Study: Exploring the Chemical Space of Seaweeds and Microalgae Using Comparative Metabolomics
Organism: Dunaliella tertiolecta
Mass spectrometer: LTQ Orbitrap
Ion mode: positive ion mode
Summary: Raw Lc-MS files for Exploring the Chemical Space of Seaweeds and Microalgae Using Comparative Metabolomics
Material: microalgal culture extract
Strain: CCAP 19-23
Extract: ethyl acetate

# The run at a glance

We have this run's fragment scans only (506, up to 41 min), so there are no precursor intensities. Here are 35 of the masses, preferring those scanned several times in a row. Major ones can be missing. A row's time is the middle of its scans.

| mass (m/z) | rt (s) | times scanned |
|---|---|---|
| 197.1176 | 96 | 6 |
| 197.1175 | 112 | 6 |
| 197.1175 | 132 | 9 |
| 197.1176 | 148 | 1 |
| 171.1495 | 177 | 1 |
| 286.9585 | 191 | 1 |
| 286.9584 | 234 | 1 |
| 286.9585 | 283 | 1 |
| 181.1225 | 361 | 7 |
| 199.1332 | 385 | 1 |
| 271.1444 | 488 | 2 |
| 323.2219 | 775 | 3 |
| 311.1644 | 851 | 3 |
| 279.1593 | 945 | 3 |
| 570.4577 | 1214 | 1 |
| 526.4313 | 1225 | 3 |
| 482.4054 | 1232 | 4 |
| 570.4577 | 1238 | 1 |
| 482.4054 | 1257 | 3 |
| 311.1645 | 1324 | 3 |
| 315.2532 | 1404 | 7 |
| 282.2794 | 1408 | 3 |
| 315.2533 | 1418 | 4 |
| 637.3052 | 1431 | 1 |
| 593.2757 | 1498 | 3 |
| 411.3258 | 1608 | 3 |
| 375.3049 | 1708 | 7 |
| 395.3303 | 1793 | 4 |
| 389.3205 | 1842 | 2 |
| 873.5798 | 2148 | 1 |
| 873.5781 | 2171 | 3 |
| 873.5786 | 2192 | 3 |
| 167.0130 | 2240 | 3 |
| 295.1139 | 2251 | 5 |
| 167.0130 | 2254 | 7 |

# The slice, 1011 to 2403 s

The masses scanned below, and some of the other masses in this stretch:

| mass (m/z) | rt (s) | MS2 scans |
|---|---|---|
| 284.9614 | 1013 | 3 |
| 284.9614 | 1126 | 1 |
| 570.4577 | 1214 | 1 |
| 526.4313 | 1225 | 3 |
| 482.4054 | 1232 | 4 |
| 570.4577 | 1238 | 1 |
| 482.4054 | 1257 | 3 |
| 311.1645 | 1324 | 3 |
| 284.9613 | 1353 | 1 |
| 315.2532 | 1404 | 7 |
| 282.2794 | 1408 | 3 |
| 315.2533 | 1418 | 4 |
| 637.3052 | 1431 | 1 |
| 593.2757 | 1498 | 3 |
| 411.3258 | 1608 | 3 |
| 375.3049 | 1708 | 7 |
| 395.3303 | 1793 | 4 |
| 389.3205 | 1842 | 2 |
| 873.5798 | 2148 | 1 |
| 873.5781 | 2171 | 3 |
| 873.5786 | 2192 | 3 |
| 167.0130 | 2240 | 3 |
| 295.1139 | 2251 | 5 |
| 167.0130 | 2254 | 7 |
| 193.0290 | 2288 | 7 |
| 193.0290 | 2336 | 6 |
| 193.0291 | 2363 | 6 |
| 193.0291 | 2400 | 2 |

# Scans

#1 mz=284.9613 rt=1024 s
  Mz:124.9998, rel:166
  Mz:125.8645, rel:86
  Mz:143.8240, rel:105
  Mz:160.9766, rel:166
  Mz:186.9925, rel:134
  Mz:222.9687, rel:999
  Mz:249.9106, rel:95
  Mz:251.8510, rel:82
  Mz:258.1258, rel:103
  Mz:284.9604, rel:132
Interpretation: [M+H]+ of C6H12Cl3O4P, probably Tris(2-chloroethyl) phosphate, O=P(OCCCl)(OCCCl)OCCCl. Class: Organic phosphoric acids and derivatives. A better scan would help confirm this.
Possible structures for C6H12Cl3O4P [M+H]+ (probability):
- Tris(2-chloroethyl) phosphate, O=P(OCCCl)(OCCCl)OCCCl, p=0.85
- none of these, p=0.15

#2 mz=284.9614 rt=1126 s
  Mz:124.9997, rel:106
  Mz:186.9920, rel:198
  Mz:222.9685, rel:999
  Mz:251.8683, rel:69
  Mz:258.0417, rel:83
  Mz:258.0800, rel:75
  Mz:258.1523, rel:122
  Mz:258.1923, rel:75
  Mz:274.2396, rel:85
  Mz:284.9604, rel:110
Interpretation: [M+H]+ of C6H12Cl3O4P, probably Tris(2-chloroethyl) phosphate, O=P(OCCCl)(OCCCl)OCCCl. Class: Organic phosphoric acids and derivatives.
Possible structures for C6H12Cl3O4P [M+H]+ (probability):
- Tris(2-chloroethyl) phosphate, O=P(OCCCl)(OCCCl)OCCCl, p=0.71
- tris(1-chloroethyl) phosphate, CC(Cl)OP(=O)(OC(C)Cl)OC(C)Cl, p=0.03
- none of these, p=0.26

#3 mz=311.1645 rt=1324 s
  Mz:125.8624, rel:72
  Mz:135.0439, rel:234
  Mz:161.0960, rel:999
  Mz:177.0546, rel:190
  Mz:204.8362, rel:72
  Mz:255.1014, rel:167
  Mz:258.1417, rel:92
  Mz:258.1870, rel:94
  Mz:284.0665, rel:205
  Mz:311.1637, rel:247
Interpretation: Tentatively Avobenzone, COc1ccc(C(=O)CC(=O)c2ccc(C(C)(C)C)cc2)cc1 (C20H22O3, [M+H]+). Class: Linear 1,3-diarylpropanoids.
Possible structures for C20H22O3 [M+H]+ (probability):
- Avobenzone, COc1ccc(C(=O)CC(=O)c2ccc(C(C)(C)C)cc2)cc1, p=0.58
- COc1ccc(C(O)=CC(=O)c2ccc(C(C)(C)C)cc2)cc1, p=0.03
- none of these, p=0.39
Peak assignments:
- m/z 135.0439 C8H7O2+
- m/z 161.0960 C11H13O+
- m/z 177.0546 C10H9O3+
- m/z 255.1014 C16H15O3+ (loss of C4H8)
- m/z 311.1637 precursor

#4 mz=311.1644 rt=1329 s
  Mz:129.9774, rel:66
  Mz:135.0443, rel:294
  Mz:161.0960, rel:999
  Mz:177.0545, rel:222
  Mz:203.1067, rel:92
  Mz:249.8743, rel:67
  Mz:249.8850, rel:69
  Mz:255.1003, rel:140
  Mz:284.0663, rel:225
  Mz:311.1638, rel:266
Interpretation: Best structure, with high confidence: Avobenzone, COc1ccc(C(=O)CC(=O)c2ccc(C(C)(C)C)cc2)cc1 (C20H22O3, [M+H]+). Class: Linear 1,3-diarylpropanoids.
Possible structures for C20H22O3 [M+H]+ (probability):
- Avobenzone, COc1ccc(C(=O)CC(=O)c2ccc(C(C)(C)C)cc2)cc1, p=0.93
- none of these, p=0.07
Peak assignments:
- m/z 135.0443 C8H7O2+ methylenedioxybenzyl or methoxybenzoyl
- m/z 161.0960 C11H13O+ from *C(=O)c1ccc(C(C)(C)C)cc1
- m/z 177.0545 C10H9O3+ from *C(=O)CC(=O)c1ccc(OC)cc1
- m/z 203.1067 C13H15O2+ from *C(=O)CC(=O)c1ccc(C(C)(C)C)cc1
- m/z 311.1638 precursor

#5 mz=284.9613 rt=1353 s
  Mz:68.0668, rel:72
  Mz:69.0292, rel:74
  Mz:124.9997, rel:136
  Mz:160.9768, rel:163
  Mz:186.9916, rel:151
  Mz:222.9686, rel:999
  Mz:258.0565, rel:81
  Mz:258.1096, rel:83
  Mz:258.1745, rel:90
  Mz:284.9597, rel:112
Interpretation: Tentatively Tris(2-chloroethyl) phosphate, O=P(OCCCl)(OCCCl)OCCCl (C6H12Cl3O4P, [M+H]+). A better scan would help confirm this.
Possible structures for C6H12Cl3O4P [M+H]+ (probability):
- Tris(2-chloroethyl) phosphate, O=P(OCCCl)(OCCCl)OCCCl, p=0.54
- none of these, p=0.46

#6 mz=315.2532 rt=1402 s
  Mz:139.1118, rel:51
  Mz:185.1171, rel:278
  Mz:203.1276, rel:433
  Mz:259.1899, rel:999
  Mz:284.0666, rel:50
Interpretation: [M+H]+, C18H34O4, CCCCOC(=O)CCCCCCCCC(=O)OCCCC, Dibutyl sebacate [level 2]. Compound class: Lipids and lipid-like molecules / Fatty Acyls.
Peak assignments:
- m/z 139.1118 C9H15O+
- m/z 185.1171 C10H17O3+
- m/z 203.1276 C10H19O4+
- m/z 259.1899 C14H27O4+ from *OC(=O)CCCCCCCCC(=O)OCCCC

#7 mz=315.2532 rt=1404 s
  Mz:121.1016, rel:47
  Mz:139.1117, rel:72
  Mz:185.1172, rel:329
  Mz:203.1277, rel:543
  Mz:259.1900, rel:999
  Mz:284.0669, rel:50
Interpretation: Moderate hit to Dibutyl sebacate, CCCCOC(=O)CCCCCCCCC(=O)OCCCC; C18H34O4 as [M+H]+. The formula is firmer than the structure. Class: Lipids and lipid-like molecules / Fatty Acyls.
Peak assignments:
- m/z 121.1016 C9H13+
- m/z 139.1117 C9H15O+
- m/z 185.1172 C10H17O3+
- m/z 203.1277 C10H19O4+
- m/z 259.1900 C14H27O4+ (loss of C4H8)

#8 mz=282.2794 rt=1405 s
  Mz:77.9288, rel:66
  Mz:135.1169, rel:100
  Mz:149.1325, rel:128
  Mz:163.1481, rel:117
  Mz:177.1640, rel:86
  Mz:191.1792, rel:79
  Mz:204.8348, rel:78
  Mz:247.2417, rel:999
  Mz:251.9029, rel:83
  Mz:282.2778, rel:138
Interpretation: Ion formula C18H36NO+; adduct and structure open.
Peak assignments:
- m/z 135.1169 C10H15+
- m/z 149.1325 C11H17+
- m/z 247.2417 C18H31+ (loss of H2O + NH3)
- m/z 282.2778 precursor

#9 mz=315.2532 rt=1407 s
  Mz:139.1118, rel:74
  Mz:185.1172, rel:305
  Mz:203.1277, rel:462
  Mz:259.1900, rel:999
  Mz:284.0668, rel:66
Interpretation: Tentative: Dibutyl sebacate (C18H34O4, [M+H]+), C(CC)COC(=O)CCCCCCCCC(=O)OCCCC, or a close isomer. Class: Lipids and lipid-like molecules > Fatty Acyls.
Peak assignments:
- m/z 139.1118 C9H15O+
- m/z 185.1172 C10H17O3+
- m/z 203.1277 C10H19O4+
- m/z 259.1900 C14H27O4+ (loss of C4H8)

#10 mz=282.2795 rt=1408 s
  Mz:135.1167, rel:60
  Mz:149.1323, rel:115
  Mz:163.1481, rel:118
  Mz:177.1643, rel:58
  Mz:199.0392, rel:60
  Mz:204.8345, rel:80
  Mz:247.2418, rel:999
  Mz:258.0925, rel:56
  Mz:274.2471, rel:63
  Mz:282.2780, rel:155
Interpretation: Ion formula C18H36NO+; adduct and structure open.
Peak assignments:
- m/z 135.1167 C10H15+
- m/z 149.1323 C11H17+
- m/z 247.2418 C18H31+ (loss of H2O + NH3)
- m/z 282.2780 precursor

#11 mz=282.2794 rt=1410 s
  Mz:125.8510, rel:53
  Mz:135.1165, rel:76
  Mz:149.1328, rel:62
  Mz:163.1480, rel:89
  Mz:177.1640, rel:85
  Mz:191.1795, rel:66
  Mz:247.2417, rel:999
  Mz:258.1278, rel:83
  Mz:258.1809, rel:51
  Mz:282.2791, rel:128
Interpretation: Ion formula C18H36NO+; adduct and structure open.
Peak assignments:
- m/z 135.1165 C10H15+
- m/z 149.1328 C11H17+
- m/z 247.2417 C18H31+ (loss of H2O + NH3)
- m/z 282.2791 precursor

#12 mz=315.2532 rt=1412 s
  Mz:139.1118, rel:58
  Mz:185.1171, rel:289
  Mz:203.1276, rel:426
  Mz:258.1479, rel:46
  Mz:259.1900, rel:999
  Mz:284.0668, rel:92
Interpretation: Tentatively Dibutyl sebacate, CCCCOC(=O)CCCCCCCCC(=O)OCCCC (C18H34O4, [M+H]+). Class: Fatty Acyls. A better scan would help confirm this.
Possible structures for C18H34O4 [M+H]+ (probability):
- Dibutyl sebacate, CCCCOC(=O)CCCCCCCCC(=O)OCCCC, p=0.57
- 10-octoxy-10-oxodecanoic acid, CCCCCCCCOC(=O)CCCCCCCCC(=O)O, p=0.04
- none of these, p=0.39
Peak assignments:
- m/z 139.1118 C9H15O+
- m/z 185.1171 C10H17O3+
- m/z 203.1276 C10H19O4+
- m/z 259.1900 C14H27O4+ (loss of C4H8)

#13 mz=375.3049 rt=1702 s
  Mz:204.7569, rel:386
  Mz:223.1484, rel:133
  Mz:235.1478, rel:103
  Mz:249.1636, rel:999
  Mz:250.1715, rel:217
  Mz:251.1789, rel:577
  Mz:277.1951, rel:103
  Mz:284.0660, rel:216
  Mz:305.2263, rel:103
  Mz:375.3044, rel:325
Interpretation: Ion formula C28H39+; adduct and structure open.
Peak assignments:
- m/z 223.1484 C17H19+
- m/z 235.1478 C18H19+
- m/z 249.1636 C19H21+
- m/z 250.1715 C19H22+•
- m/z 251.1789 C19H23+
- m/z 277.1951 C21H25+ (loss of C7H14)
- m/z 305.2263 C23H29+ (loss of C5H10)
- m/z 375.3044 precursor

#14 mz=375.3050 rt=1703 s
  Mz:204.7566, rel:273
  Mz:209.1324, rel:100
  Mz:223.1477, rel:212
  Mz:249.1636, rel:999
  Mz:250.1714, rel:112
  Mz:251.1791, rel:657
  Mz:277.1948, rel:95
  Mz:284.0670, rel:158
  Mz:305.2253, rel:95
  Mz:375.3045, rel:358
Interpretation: Ion formula C28H39+; adduct and structure open.
Peak assignments:
- m/z 209.1324 C16H17+
- m/z 223.1477 C17H19+
- m/z 249.1636 C19H21+
- m/z 250.1714 C19H22+•
- m/z 251.1791 C19H23+
- m/z 277.1948 C21H25+ (loss of C7H14)
- m/z 375.3045 precursor

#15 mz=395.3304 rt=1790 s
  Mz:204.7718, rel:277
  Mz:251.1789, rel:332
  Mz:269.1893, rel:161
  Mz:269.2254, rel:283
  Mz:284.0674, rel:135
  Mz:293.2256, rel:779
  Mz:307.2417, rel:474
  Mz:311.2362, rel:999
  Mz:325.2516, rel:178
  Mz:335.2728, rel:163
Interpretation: Ranked ion formulas (unconfirmed): C28H43O+, score 0.51. Assuming C28H43O+: assigned ions: 335.2728 C25H35+, 325.2516 C23H33O+, 311.2362 C22H31O+, 307.2417 C23H31+, 293.2256 C22H29+, 269.2254 C20H29+, 269.1893 C19H25O+, 251.1789 C19H23+. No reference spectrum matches.

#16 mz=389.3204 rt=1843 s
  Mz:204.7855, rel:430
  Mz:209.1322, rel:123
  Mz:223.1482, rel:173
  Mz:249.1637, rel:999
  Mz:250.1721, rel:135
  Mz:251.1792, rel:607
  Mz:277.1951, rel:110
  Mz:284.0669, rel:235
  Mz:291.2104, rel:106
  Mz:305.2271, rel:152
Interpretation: Tentative composition C29H41+.
Peak assignments:
- m/z 209.1322 C16H17+
- m/z 223.1482 C17H19+
- m/z 249.1637 C19H21+
- m/z 250.1721 C19H22+•
- m/z 251.1792 C19H23+
- m/z 277.1951 C21H25+
- m/z 291.2104 C22H27+ (loss of C7H14)
- m/z 305.2271 C23H29+ (loss of C6H12)

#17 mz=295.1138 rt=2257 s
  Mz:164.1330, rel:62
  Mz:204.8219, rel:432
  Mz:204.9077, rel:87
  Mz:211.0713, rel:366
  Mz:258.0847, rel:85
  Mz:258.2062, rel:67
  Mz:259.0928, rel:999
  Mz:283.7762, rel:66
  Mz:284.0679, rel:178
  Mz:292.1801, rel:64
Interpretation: Tentative composition C10H19N2O8+. A better scan would help confirm this.
Peak assignments:
- m/z 211.0713 C9H11N2O4+
- m/z 259.0928 C10H15N2O6+ (loss of 2 H2O)

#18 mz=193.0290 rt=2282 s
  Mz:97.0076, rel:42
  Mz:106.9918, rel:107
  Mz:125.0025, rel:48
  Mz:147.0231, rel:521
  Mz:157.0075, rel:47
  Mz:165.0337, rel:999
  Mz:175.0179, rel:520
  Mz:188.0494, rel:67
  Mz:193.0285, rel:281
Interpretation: Precursor loses H2O to 175.0179, CO to 165.0337, CH2O2 to 147.0231. No formula scored well. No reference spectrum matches.

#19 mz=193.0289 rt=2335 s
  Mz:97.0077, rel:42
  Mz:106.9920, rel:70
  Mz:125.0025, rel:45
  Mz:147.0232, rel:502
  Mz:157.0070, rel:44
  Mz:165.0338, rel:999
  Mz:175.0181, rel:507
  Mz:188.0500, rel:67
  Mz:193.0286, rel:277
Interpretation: Precursor loses H2O to 175.0181, CO to 165.0338, CH2O2 to 147.0232. No formula scored well. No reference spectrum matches.

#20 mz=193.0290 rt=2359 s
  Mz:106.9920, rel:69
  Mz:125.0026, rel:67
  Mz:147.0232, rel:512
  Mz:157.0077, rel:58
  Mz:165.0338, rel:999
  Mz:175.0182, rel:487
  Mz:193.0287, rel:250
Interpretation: Precursor loses H2O to 175.0182, CO to 165.0338, CH2O2 to 147.0232. No formula scored well. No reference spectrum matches.

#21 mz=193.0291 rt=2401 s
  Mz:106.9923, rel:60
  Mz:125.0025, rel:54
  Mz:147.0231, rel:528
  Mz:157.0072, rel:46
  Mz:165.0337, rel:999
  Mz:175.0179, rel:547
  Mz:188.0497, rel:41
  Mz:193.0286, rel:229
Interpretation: Precursor loses H2O to 175.0179, CO to 165.0337, CH2O2 to 147.0231. No formula scored well. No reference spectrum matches.

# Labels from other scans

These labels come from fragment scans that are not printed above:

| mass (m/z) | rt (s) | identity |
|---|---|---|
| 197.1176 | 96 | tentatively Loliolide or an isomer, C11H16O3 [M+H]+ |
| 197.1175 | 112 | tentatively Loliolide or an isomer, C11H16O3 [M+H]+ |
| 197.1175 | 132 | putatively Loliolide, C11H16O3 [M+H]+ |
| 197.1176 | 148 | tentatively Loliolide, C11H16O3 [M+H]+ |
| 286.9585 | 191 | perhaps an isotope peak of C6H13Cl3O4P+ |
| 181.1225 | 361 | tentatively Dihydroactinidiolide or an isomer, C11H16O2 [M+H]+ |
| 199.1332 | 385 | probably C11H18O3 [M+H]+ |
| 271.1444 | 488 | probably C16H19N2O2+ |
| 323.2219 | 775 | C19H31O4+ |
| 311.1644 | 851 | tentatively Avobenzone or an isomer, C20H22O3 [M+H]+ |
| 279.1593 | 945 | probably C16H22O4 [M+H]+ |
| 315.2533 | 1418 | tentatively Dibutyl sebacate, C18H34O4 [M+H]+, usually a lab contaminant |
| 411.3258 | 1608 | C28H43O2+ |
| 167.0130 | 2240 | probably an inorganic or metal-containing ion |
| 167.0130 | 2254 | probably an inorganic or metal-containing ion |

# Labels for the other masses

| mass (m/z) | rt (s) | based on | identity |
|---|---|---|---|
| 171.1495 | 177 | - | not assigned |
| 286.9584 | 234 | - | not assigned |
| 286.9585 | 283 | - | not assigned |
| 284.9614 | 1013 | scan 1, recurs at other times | likely Tris(2-chloroethyl) phosphate, C6H12Cl3O4P [M+H]+, usually a lab contaminant (perhaps background, or a peak's tail) |
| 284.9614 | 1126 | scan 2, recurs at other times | likely Tris(2-chloroethyl) phosphate, C6H12Cl3O4P [M+H]+, usually a lab contaminant (perhaps background, or a peak's tail) |
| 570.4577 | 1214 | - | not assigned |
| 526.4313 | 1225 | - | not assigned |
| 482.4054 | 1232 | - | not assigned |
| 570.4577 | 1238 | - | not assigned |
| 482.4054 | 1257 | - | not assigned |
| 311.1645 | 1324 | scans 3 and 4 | Avobenzone, C20H22O3 [M+H]+ |
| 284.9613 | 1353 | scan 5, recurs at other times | tentatively Tris(2-chloroethyl) phosphate, C6H12Cl3O4P [M+H]+, usually a lab contaminant (perhaps background, or a peak's tail) |
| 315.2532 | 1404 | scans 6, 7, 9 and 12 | putatively Dibutyl sebacate, C18H34O4 [M+H]+, usually a lab contaminant |
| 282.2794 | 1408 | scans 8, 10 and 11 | C18H36NO+ |
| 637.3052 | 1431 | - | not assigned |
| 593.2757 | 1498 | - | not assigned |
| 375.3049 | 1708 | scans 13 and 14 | C28H39+ |
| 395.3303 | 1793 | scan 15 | not assigned |
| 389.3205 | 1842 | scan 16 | tentatively C29H41+ |
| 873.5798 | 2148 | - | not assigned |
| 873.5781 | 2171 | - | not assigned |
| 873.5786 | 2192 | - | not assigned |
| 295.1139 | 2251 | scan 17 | tentatively C10H19N2O8+ |
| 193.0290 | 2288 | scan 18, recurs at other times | not assigned (perhaps background, or a peak's tail) |
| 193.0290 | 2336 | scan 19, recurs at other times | not assigned (perhaps background, or a peak's tail) |
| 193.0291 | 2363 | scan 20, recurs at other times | not assigned (perhaps background, or a peak's tail) |
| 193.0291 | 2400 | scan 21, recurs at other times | not assigned (perhaps background, or a peak's tail) |